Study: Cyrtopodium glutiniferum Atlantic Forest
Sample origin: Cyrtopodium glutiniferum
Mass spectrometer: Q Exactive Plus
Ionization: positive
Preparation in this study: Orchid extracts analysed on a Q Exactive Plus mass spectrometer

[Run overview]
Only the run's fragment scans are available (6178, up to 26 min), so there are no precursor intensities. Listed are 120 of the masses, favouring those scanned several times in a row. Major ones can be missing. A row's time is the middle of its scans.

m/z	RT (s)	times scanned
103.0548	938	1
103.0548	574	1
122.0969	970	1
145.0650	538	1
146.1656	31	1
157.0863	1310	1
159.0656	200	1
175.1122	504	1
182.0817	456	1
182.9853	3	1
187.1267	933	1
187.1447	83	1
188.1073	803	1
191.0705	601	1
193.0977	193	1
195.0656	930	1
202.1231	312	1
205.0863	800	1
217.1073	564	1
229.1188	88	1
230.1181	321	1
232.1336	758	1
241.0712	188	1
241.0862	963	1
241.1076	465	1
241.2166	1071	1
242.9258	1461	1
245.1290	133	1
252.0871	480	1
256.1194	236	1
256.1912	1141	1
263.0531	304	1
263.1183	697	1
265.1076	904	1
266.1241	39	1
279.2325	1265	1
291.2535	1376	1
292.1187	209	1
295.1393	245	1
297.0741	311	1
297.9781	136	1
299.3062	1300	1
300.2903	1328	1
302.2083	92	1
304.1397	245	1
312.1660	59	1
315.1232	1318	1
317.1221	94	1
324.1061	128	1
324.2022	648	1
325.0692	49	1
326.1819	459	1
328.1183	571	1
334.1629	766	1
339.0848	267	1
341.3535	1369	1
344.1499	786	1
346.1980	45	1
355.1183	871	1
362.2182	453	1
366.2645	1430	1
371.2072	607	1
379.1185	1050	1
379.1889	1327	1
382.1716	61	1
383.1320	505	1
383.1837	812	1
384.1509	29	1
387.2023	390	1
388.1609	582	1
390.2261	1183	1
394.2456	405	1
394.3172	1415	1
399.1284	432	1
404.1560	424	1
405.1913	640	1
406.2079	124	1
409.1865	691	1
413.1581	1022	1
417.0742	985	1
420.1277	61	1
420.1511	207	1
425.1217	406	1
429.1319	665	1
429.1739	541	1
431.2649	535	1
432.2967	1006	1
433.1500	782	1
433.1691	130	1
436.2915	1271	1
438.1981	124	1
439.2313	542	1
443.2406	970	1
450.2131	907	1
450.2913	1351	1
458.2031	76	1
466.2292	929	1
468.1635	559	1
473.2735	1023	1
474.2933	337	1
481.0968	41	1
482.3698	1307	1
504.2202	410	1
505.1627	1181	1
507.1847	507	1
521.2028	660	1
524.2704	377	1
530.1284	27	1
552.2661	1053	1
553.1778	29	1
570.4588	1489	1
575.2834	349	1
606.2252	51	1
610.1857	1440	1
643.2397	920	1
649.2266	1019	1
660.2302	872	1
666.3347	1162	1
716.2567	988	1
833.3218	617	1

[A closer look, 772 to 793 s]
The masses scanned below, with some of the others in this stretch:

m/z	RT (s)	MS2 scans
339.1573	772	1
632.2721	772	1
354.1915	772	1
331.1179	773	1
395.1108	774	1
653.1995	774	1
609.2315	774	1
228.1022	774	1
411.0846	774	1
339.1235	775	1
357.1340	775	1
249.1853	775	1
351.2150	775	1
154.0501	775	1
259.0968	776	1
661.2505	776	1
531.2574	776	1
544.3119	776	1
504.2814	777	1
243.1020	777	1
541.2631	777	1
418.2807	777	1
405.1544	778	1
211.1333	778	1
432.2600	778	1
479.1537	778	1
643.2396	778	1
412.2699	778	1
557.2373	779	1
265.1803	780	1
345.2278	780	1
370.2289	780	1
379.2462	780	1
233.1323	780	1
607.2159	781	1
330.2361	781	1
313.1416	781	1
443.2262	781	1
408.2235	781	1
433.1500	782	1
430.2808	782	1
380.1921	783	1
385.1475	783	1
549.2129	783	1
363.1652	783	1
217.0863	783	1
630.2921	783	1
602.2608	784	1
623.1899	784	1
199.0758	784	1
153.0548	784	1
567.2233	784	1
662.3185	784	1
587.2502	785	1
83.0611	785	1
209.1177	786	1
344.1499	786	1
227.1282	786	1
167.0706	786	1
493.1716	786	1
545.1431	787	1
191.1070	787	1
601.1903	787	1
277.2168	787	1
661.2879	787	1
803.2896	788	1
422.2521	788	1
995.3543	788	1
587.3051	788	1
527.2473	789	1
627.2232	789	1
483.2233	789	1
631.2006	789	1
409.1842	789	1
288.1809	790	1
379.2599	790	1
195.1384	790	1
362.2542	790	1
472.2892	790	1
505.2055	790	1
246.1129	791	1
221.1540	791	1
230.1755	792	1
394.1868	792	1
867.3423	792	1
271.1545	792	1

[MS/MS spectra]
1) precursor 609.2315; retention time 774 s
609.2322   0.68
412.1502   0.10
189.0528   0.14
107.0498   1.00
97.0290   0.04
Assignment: C31H38NaO11+; most likely C31H38O11 as [M+Na]+. No structure assigned. (p = 0.97).
Assigned peaks:
  m/z 97.0290 C5H5O2+
  m/z 107.0498 C7H7O+
  m/z 189.0528 C9H10NaO3+
  m/z 412.1502 C21H25NaO7+•
  m/z 609.2322 precursor

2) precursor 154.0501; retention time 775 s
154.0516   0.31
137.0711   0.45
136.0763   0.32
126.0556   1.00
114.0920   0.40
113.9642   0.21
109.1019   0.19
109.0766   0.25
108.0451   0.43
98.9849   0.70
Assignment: C7H8NO3+; most likely C7H7NO3 as [M+H]+. No structure assigned. Much of the strong signal is not assigned to this ion.

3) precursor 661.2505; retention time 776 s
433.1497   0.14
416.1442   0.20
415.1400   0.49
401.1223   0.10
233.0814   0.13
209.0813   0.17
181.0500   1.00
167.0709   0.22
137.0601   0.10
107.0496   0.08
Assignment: C33H41O14+; most likely C33H40O14 as [M+H]+. No structure assigned. (p = 0.97).
Assigned peaks:
  m/z 107.0496 C7H7O+
  m/z 137.0601 C8H9O2+
  m/z 167.0709 C9H11O3+
  m/z 181.0500 C9H9O4+
  m/z 209.0813 C11H13O4+
  m/z 233.0814 C13H13O4+
  m/z 415.1400 C22H23O8+

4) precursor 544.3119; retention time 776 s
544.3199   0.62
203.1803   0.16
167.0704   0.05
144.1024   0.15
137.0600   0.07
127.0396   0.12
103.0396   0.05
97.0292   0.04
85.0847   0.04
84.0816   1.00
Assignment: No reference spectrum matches. Formula: undetermined. By mass alone: 144.1024 C7H14NO2+, 127.0396 C6H7O3+, 84.0816 C5H10N+. Possible markers: 84.0816 (lysine or pipecolate immonium).

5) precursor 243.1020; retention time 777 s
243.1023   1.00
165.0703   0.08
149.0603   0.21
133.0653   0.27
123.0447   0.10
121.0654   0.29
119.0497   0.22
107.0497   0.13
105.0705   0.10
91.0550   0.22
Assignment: The ion is C15H15O3+. (p = 1.00).
Assigned peaks:
  m/z 91.0550 C7H7+
  m/z 105.0705 C8H9+
  m/z 107.0497 C7H7O+
  m/z 119.0497 C8H7O+
  m/z 121.0654 C8H9O+
  m/z 123.0447 C7H7O2+
  m/z 133.0653 C9H9O+
  m/z 149.0603 C9H9O2+ (C6H6O lost)
  m/z 165.0703 C13H9+ (C2H6O3 lost)
  m/z 243.1023 precursor

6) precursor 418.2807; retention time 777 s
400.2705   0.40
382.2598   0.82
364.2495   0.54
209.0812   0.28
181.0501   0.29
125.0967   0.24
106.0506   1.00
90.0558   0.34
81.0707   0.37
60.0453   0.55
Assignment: C21H40NO7+; most likely C21H39NO7 as [M+H]+. No structure assigned. (p = 0.94).
Assigned peaks:
  m/z 60.0453 C2H6NO+
  m/z 81.0707 C6H9+
  m/z 90.0558 C3H8NO2+
  m/z 106.0506 C3H8NO3+
  m/z 125.0967 C8H13O+
  m/z 181.0501 C9H9O4+
  m/z 209.0812 C11H13O4+
  m/z 364.2495 C21H34NO4+ (3 H2O lost)
  m/z 382.2598 C21H36NO5+ (2 H2O lost)
  m/z 400.2705 C21H38NO6+ (H2O lost)

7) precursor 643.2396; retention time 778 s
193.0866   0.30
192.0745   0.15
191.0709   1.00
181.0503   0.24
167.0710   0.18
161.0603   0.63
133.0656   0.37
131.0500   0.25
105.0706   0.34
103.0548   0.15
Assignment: Appears at about the same time as scan 3, and together they fit one molecule, C33H40O14, as [M+H]+ there and [M+H-H2O]+ here. The ion is then C33H39O13+.
Assigned peaks:
  m/z 103.0548 C8H7+
  m/z 105.0706 C8H9+
  m/z 131.0500 C9H7O+
  m/z 133.0656 C9H9O+
  m/z 161.0603 C10H9O2+
  m/z 167.0710 C9H11O3+
  m/z 181.0503 C9H9O4+
  m/z 191.0709 C11H11O3+
  m/z 193.0866 C11H13O3+

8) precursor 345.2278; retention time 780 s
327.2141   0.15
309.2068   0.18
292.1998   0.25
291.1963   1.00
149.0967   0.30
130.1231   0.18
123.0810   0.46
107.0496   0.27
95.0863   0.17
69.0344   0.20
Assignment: C18H33O6+; most likely C18H32O6 as [M+H]+. No structure assigned. (p = 0.86).
Possible structures for C18H32O6 [M+H]+ (probability):
  delta14-10-PhytoF, CCC(O)C=CC1OC(C(O)CCCCCCCC(=O)O)CC1O, p=0.07
  FA 18:2+4O, CCC(O)C1CC(O)C(C=CC(O)CCCCCCCC(=O)O)O1, p=0.06
  delta10-13-PhytoF, CCC1OC(C(O)C=CC(O)CCCCCCCC(=O)O)CC1O, p=0.04
  delta14-9-PhytoF, CCC(O)C=CC(O)C1CC(O)C(CCCCCCCC(=O)O)O1, p=0.04
  not listed, p=0.79
Assigned peaks:
  m/z 69.0344 C4H5O+
  m/z 95.0863 C7H11+
  m/z 107.0496 C7H7O+
  m/z 123.0810 C8H11O+
  m/z 149.0967 C10H13O+
  m/z 291.1963 C18H27O3+ (3 H2O lost)
  m/z 309.2068 C18H29O4+ (2 H2O lost)

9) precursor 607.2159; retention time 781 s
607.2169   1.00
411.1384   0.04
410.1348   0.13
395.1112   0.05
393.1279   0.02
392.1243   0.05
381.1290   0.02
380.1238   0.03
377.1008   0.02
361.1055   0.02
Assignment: C31H36NaO11+; most likely C31H36O11 as [M+Na]+. No structure assigned. (p = 0.97). Likely class: 2-arylbenzofuran flavonoids.
Possible structures for C31H36O11 [M+Na]+ (probability):
  buddlenol B, COc1cc(C(O)C(CO)Oc2c(OC)cc(C3Oc4c(OC)cc(C=CCO)cc4C3CO)cc2OC)ccc1O, p=0.47
  not listed, p=0.53
Assigned peaks:
  m/z 361.1055 C20H18NaO5+
  m/z 377.1008 C20H18NaO6+
  m/z 392.1243 C21H21NaO6+•
  m/z 395.1112 C20H20NaO7+
  m/z 410.1348 C21H23NaO7+•
  m/z 607.2169 precursor

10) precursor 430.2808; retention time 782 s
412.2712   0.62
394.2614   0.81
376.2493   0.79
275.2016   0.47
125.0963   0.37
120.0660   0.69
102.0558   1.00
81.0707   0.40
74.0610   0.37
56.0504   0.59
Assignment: C22H40NO7+; most likely C22H39NO7 as [M+H]+. No structure assigned. (p = 0.77).
Assigned peaks:
  m/z 56.0504 C3H6N+
  m/z 74.0610 C3H8NO+
  m/z 81.0707 C6H9+
  m/z 102.0558 C4H8NO2+
  m/z 120.0660 C4H10NO3+
  m/z 125.0963 C8H13O+
  m/z 376.2493 C22H34NO4+ (3 H2O lost)
  m/z 394.2614 C22H36NO5+ (2 H2O lost)
  m/z 412.2712 C22H38NO6+ (H2O lost)

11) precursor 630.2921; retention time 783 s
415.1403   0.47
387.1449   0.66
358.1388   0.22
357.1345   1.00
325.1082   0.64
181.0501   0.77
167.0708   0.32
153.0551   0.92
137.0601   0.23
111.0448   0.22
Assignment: C33H44NO11+; most likely C33H40O11 as [M+NH4]+. No structure assigned. (p = 0.99).
Assigned peaks:
  m/z 111.0448 C6H7O2+
  m/z 137.0601 C8H9O2+
  m/z 153.0551 C8H9O3+
  m/z 167.0708 C9H11O3+
  m/z 181.0501 C9H9O4+
  m/z 325.1082 C19H17O5+
  m/z 357.1345 C20H21O6+
  m/z 387.1449 C21H23O7+
  m/z 415.1403 C22H23O8+

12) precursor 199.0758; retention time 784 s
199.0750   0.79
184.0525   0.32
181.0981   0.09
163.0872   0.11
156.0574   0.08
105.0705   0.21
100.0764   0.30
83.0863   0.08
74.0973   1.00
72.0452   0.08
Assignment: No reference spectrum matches. Formula: undetermined. By mass alone: 105.0705 C8H9+, 74.0973 C4H12N+.

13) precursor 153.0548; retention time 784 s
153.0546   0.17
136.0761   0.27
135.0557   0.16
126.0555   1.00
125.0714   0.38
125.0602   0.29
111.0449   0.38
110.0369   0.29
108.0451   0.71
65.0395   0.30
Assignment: C8H9O3+; most likely C8H8O3 as [M+H]+. No structure assigned. Much of the strong signal is not assigned to this ion.

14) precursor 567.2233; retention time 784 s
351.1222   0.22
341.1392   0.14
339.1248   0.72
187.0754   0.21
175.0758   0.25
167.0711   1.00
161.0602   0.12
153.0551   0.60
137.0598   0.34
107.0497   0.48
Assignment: Tentative composition C31H35O10+. (p = 0.51).
Assigned peaks:
  m/z 107.0497 C7H7O+
  m/z 137.0598 C8H9O2+
  m/z 153.0551 C8H9O3+
  m/z 161.0602 C10H9O2+
  m/z 167.0711 C9H11O3+
  m/z 175.0758 C11H11O2+
  m/z 187.0754 C12H11O2+
  m/z 339.1248 C20H19O5+
  m/z 341.1392 C20H21O5+

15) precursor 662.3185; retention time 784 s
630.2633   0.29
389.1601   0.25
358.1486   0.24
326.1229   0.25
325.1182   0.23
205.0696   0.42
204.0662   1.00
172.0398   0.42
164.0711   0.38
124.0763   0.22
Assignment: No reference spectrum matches. Formula: undetermined. By mass alone: 124.0763 C7H10NO+.

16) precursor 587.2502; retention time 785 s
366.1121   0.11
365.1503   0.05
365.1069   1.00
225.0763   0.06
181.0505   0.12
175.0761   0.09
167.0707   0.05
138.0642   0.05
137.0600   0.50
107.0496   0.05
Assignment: Tentative composition C31H39O11+. Another ion of the same compound would help confirm this.

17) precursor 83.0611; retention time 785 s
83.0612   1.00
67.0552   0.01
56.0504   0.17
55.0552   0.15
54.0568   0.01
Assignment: Tentative composition C4H7N2+. (p = 0.83).
Possible structures for C4H6N2 [M+H]+ (probability):
  Fomepizole, Cc1cn[nH]c1, p=0.09
  4-methylimidazole, Cc1cnc[nH]1, p=0.07
  1-Methylimidazole, Cn1ccnc1, p=0.05
  2-Methylimidazole, Cc1ncc[nH]1, p=0.04
  not listed, p=0.75
Assigned peaks:
  m/z 56.0504 C3H6N+ (HCN lost)
  m/z 83.0612 precursor

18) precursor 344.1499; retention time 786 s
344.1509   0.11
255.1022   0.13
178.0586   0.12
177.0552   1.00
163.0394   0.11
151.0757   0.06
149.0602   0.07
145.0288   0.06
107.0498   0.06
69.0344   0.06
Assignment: The ion is C19H22NO5+. (p = 1.00).
Assigned peaks:
  m/z 69.0344 C4H5O+
  m/z 107.0498 C7H7O+
  m/z 145.0288 C9H5O2+
  m/z 149.0602 C9H9O2+
  m/z 151.0757 C9H11O2+
  m/z 163.0394 C9H7O3+
  m/z 177.0552 C10H9O3+
  m/z 255.1022 C16H15O3+ (C3H7NO2 lost)
  m/z 344.1509 precursor

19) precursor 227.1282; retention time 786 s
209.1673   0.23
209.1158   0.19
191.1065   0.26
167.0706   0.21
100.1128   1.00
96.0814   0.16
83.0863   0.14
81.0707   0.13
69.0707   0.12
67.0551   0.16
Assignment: C12H19O4+; most likely C12H18O4 as [M+H]+. No structure assigned.

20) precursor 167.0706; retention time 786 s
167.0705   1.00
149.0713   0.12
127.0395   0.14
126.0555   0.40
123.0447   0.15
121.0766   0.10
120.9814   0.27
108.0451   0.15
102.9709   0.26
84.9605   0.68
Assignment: Tentative composition C9H11O3+. Much of the strong signal is not assigned to this ion.

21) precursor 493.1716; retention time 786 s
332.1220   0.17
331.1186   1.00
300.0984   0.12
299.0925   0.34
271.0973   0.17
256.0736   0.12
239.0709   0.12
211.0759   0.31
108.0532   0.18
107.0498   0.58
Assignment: The ion is C24H29O11+. (p = 0.99).
Assigned peaks:
  m/z 107.0498 C7H7O+
  m/z 211.0759 C14H11O2+
  m/z 239.0709 C15H11O3+
  m/z 256.0736 C15H12O4+•
  m/z 271.0973 C16H15O4+
  m/z 299.0925 C17H15O5+
  m/z 331.1186 C18H19O6+

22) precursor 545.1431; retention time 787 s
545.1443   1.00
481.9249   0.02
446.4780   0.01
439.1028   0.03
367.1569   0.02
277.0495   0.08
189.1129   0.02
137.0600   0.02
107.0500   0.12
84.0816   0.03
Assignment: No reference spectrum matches. Formula: undetermined. By mass alone: 107.0500 C7H7O+, 84.0816 C5H10N+. Possible markers: 84.0816 (lysine or pipecolate immonium).

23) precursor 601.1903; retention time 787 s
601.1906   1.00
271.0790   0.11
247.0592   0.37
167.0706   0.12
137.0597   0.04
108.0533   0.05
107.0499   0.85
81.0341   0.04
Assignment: C28H34NaO13+; most likely C28H34O13 as [M+Na]+. No structure assigned. (p = 0.94). Likely class: Organooxygen compounds.
Assigned peaks:
  m/z 81.0341 C5H5O+
  m/z 107.0499 C7H7O+
  m/z 137.0597 C8H9O2+
  m/z 167.0706 C9H11O3+
  m/z 247.0592 C11H12NaO5+
  m/z 601.1906 precursor

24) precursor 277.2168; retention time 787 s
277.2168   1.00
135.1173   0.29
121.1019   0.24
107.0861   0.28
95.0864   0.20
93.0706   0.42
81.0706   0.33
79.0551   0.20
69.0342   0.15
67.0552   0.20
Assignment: The ion is C18H29O2+. (p = 1.00).
Assigned peaks:
  m/z 67.0552 C5H7+
  m/z 69.0342 C4H5O+
  m/z 79.0551 C6H7+
  m/z 81.0706 C6H9+
  m/z 93.0706 C7H9+
  m/z 95.0864 C7H11+
  m/z 107.0861 C8H11+
  m/z 121.1019 C9H13+
  m/z 135.1173 C10H15+
  m/z 277.2168 precursor

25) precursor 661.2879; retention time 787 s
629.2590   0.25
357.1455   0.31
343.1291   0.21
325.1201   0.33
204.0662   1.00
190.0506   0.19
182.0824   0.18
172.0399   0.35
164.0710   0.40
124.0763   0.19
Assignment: C35H41N4O9+; most likely C35H40N4O9 as [M+H]+. No structure assigned. (p = 0.97). Likely class: Tetrapyrroles and derivatives.
Assigned peaks:
  m/z 124.0763 C7H10NO+
  m/z 164.0710 C9H10NO2+
  m/z 172.0399 C10H6NO2+
  m/z 182.0824 C9H12NO3+
  m/z 190.0506 C10H8NO3+
  m/z 204.0662 C11H10NO3+
  m/z 325.1201 C18H17N2O4+
  m/z 343.1291 C15H21NO8+•
  m/z 357.1455 C19H21N2O5+

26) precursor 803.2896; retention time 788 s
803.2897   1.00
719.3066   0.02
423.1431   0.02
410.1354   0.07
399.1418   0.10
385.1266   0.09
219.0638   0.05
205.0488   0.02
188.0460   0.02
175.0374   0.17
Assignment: C41H48NaO15+; most likely C41H48O15 as [M+Na]+. No structure assigned. (p = 0.88).
Possible structures for C41H48O15 [M+Na]+ (probability):
  COc1cc(C(O)C(CO)Oc2ccc(C(O)C(CO)Oc3c(OC)cc(C4Oc5c(OC)cc(C=CCO)cc5C4CO)cc3OC)cc2OC)ccc1O (in silico), p=0.21
  not listed, p=0.79
Assigned peaks:
  m/z 175.0374 C8H8NaO3+
  m/z 188.0460 C9H9NaO3+•
  m/z 205.0488 C9H10NaO4+
  m/z 219.0638 C10H12NaO4+
  m/z 410.1354 C21H23NaO7+•
  m/z 423.1431 C22H24NaO7+
  m/z 719.3066 C38H48NaO12+ (C3O3 lost)
  m/z 803.2897 precursor

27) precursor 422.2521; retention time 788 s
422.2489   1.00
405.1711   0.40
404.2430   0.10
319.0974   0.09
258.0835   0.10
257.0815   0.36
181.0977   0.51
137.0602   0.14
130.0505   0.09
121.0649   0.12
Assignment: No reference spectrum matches. Formula: undetermined. Losses from the precursor: H2O to 404.2430. By mass alone: 130.0505 C5H8NO3+.

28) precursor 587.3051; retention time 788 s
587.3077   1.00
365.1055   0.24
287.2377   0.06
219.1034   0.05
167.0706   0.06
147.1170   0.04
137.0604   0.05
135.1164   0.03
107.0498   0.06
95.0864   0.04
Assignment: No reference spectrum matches. Formula: undetermined. By mass alone: 137.0604 C8H9O2+, 107.0498 C7H7O+, 95.0864 C7H11+.

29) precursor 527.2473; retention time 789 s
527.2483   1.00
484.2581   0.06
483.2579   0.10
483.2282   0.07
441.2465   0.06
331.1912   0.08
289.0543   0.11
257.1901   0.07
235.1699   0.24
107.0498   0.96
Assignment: C24H40NaO11+; most likely C24H40O11 as [M+Na]+. No structure assigned. This scan alone may not settle the call. (p = 0.90).
Assigned peaks:
  m/z 107.0498 C7H7O+
  m/z 235.1699 C15H23O2+
  m/z 289.0543 C9H14NaO9+
  m/z 483.2579 C23H40NaO9+ (CO2 lost)
  m/z 527.2483 precursor

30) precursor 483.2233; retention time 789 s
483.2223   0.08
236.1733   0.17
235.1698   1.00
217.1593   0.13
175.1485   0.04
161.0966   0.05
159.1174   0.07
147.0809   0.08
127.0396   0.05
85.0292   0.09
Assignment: The ion is C24H35O10+. (p = 0.97).
Assigned peaks:
  m/z 85.0292 C4H5O2+
  m/z 127.0396 C6H7O3+
  m/z 147.0809 C10H11O+
  m/z 159.1174 C12H15+
  m/z 161.0966 C11H13O+
  m/z 175.1485 C13H19+
  m/z 217.1593 C15H21O+
  m/z 235.1698 C15H23O2+
  m/z 483.2223 precursor

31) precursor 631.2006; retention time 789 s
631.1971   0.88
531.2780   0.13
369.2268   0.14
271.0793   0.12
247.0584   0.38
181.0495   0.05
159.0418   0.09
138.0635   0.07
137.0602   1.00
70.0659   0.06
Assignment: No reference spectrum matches. Formula: undetermined. By mass alone: 70.0659 C4H8N+.

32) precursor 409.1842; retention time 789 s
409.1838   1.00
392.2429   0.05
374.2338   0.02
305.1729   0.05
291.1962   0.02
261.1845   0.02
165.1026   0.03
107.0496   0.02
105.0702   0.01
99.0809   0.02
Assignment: Tentative composition C19H30NaO8+. This scan alone may not settle the call.

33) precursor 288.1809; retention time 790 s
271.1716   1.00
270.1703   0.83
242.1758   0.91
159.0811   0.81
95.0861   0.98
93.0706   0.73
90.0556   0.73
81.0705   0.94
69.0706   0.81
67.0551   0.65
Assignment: The ion is C14H26NO5+. (p = 1.00).
Assigned peaks:
  m/z 67.0551 C5H7+
  m/z 69.0706 C5H9+
  m/z 81.0705 C6H9+
  m/z 90.0556 C3H8NO2+
  m/z 93.0706 C7H9+
  m/z 95.0861 C7H11+
  m/z 159.0811 C11H11O+
  m/z 242.1758 C13H24NO3+ (CH2O2 lost)

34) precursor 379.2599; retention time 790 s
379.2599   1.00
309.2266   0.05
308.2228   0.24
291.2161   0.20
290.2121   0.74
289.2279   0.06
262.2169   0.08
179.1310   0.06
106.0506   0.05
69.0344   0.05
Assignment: C21H35N2O4+; most likely C21H34N2O4 as [M+H]+. No structure assigned. (p = 0.71).
Assigned peaks:
  m/z 69.0344 C4H5O+
  m/z 106.0506 C3H8NO3+
  m/z 290.2121 C18H28NO2+ (C3H7NO2 lost)
  m/z 308.2228 C18H30NO3+ (C3H5NO lost)
  m/z 379.2599 precursor

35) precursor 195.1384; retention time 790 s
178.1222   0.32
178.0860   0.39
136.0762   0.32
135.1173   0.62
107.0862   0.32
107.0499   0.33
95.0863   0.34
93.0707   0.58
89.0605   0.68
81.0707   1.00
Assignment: The ion is C12H19O2+. Possibly formed in the source. (p = 1.00).
Assigned peaks:
  m/z 81.0707 C6H9+
  m/z 93.0707 C7H9+
  m/z 95.0863 C7H11+
  m/z 107.0499 C7H7O+ (C5H12O lost)
  m/z 107.0862 C8H11+ (C4H8O2 lost)
  m/z 135.1173 C10H15+ (C2H4O2 lost)

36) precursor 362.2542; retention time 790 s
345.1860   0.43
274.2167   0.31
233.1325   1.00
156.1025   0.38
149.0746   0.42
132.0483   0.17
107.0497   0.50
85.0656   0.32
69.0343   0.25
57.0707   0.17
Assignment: The ion is C18H36NO6+. This scan alone may not settle the call.

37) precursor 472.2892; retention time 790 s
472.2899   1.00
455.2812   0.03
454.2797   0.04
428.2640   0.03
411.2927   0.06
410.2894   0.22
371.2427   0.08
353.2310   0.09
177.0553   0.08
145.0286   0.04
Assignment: C22H43NNaO8+; most likely C22H43NO8 as [M+Na]+. No structure assigned. (p = 0.83).
Assigned peaks:
  m/z 145.0286 C9H5O2+
  m/z 177.0553 C10H9O3+
  m/z 353.2310 C18H34NaO5+
  m/z 371.2427 C18H36NaO6+
  m/z 410.2894 C21H41NNaO5+ (CH2O3 lost)
  m/z 428.2640 C20H39NNaO7+ (C2H4O lost)
  m/z 454.2797 C22H41NNaO7+ (H2O lost)
  m/z 472.2899 precursor

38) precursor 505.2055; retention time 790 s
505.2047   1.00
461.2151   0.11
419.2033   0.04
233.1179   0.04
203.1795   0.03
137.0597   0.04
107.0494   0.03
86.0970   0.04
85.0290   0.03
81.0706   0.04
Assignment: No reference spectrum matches. Formula: undetermined. By mass alone: 107.0494 C7H7O+, 86.0970 C5H12N+, 85.0290 C4H5O2+, 81.0706 C6H9+. Possible markers: 86.0970 (leucine or isoleucine immonium).

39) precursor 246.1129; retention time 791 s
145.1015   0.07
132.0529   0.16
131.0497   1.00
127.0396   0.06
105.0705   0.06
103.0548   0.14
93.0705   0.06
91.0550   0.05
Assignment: The ion is C14H16NO3+. (p = 0.97).
Assigned peaks:
  m/z 91.0550 C7H7+
  m/z 93.0705 C7H9+
  m/z 103.0548 C8H7+
  m/z 105.0705 C8H9+
  m/z 127.0396 C6H7O3+
  m/z 131.0497 C9H7O+
  m/z 145.1015 C11H13+

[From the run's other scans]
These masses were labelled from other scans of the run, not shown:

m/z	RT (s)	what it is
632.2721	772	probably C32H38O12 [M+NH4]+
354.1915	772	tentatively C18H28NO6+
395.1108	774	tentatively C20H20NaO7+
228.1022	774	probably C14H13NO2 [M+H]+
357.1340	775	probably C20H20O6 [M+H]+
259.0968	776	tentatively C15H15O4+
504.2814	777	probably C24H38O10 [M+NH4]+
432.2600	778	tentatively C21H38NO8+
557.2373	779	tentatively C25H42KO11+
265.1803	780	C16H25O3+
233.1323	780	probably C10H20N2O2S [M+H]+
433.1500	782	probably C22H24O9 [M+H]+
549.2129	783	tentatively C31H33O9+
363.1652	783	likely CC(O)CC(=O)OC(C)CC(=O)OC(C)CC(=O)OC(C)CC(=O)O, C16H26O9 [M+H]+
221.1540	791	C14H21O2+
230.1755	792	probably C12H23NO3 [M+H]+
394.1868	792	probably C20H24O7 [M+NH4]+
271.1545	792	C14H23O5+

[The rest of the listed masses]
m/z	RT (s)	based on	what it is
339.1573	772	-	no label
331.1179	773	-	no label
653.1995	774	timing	probably [M+K]+ of the molecule that gives 632.2721 (C32H38O12)
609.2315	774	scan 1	probably C31H38O11 [M+Na]+
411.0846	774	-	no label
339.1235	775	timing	probably [M+H-H2O]+ of the molecule that gives 357.1340 (C20H20O6)
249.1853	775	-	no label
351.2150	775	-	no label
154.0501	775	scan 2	probably C7H7NO3 [M+H]+ (the spectrum may be mixed)
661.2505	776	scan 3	probably C33H40O14 [M+H]+
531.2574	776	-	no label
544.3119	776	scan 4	no label
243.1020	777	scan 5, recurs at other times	C15H15O3+ (perhaps background, or a peak's tail)
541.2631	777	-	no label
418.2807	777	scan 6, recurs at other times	probably C21H39NO7 [M+H]+ (perhaps background, or a peak's tail)
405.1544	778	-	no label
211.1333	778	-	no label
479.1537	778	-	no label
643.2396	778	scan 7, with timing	probably [M+H-H2O]+ of the molecule that gives 661.2505 (C33H40O14)
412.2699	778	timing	probably [M+H-H2O]+ of the molecule that gives 430.2808 (C22H39NO7)
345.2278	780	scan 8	probably C18H32O6 [M+H]+
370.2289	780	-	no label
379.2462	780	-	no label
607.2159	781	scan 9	probably C31H36O11 [M+Na]+
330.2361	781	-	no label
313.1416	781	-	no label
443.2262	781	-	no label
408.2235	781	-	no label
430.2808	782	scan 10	probably C22H39NO7 [M+H]+
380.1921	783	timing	probably [M+NH4]+ of the molecule that gives 363.1652 (C16H26O9)
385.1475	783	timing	probably [M+Na]+ of the molecule that gives 363.1652 (C16H26O9)
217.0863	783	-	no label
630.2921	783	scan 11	probably C33H40O11 [M+NH4]+
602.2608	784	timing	probably [M+NH4]+ of the molecule that gives 607.2159 (C31H36O11)
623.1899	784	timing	probably [M+K]+ of the molecule that gives 607.2159 (C31H36O11)
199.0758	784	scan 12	no label
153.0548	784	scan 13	probably C8H8O3 [M+H]+ (the spectrum may be mixed)
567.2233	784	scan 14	tentatively C31H35O10+
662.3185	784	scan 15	no label
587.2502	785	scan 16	tentatively C31H39O11+
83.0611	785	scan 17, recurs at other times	tentatively C4H7N2+ (perhaps background, or a peak's tail)
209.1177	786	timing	probably [M+H-H2O]+ of the molecule that gives 227.1282 (C12H18O4)
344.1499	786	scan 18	C19H22NO5+
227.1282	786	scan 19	probably C12H18O4 [M+H]+
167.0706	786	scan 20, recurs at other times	tentatively C9H11O3+ (the spectrum may be mixed) (perhaps background, or a peak's tail)
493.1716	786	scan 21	C24H29O11+
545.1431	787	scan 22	no label
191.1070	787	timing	probably [M+H-2H2O]+ of the molecule that gives 227.1282 (C12H18O4)
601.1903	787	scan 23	probably C28H34O13 [M+Na]+
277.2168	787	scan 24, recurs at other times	C18H29O2+ (perhaps background, or a peak's tail)
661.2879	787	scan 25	probably C35H40N4O9 [M+H]+
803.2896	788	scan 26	probably C41H48O15 [M+Na]+
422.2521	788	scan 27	no label
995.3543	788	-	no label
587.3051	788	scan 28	no label
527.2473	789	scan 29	probably C24H40O11 [M+Na]+
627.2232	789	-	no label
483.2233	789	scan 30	C24H35O10+
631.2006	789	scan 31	no label
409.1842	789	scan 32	tentatively C19H30NaO8+
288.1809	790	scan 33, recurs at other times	C14H26NO5+ (perhaps background, or a peak's tail)
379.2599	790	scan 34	probably C21H34N2O4 [M+H]+
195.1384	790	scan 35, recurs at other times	C12H19O2+ (perhaps background, or a peak's tail)
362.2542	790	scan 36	probably C18H36NO6+
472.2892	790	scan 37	probably C22H43NO8 [M+Na]+
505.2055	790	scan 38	no label
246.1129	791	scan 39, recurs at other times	C14H16NO3+ (perhaps background, or a peak's tail)
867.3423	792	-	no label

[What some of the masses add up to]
- At 772 s, 2 masses probably come from one molecule, C32H38O12: 632.2721 [M+NH4]+ and 653.1995 [M+K]+.
- At 775 s, 2 masses probably come from one molecule, C20H20O6: 357.1340 [M+H]+ and 339.1235 [M+H-H2O]+.
- At 776 s, 2 masses probably come from one molecule, C33H40O14: 661.2505 [M+H]+ and 643.2396 [M+H-H2O]+.
- At 781 s, 3 masses probably come from one molecule, C31H36O11: 607.2159 [M+Na]+, 602.2608 [M+NH4]+ and 623.1899 [M+K]+.
- At 782 s, 2 masses probably come from one molecule, C22H39NO7: 430.2808 [M+H]+ and 412.2699 [M+H-H2O]+.
- At 783 s, 3 masses probably come from one molecule, likely CC(O)CC(=O)OC(C)CC(=O)OC(C)CC(=O)OC(C)CC(=O)O (C16H26O9): 363.1652 [M+H]+, 385.1475 [M+Na]+ and 380.1921 [M+NH4]+.
- At 786 s, 3 masses probably come from one molecule, C12H18O4: 227.1282 [M+H]+, 209.1177 [M+H-H2O]+ and 191.1070 [M+H-2H2O]+.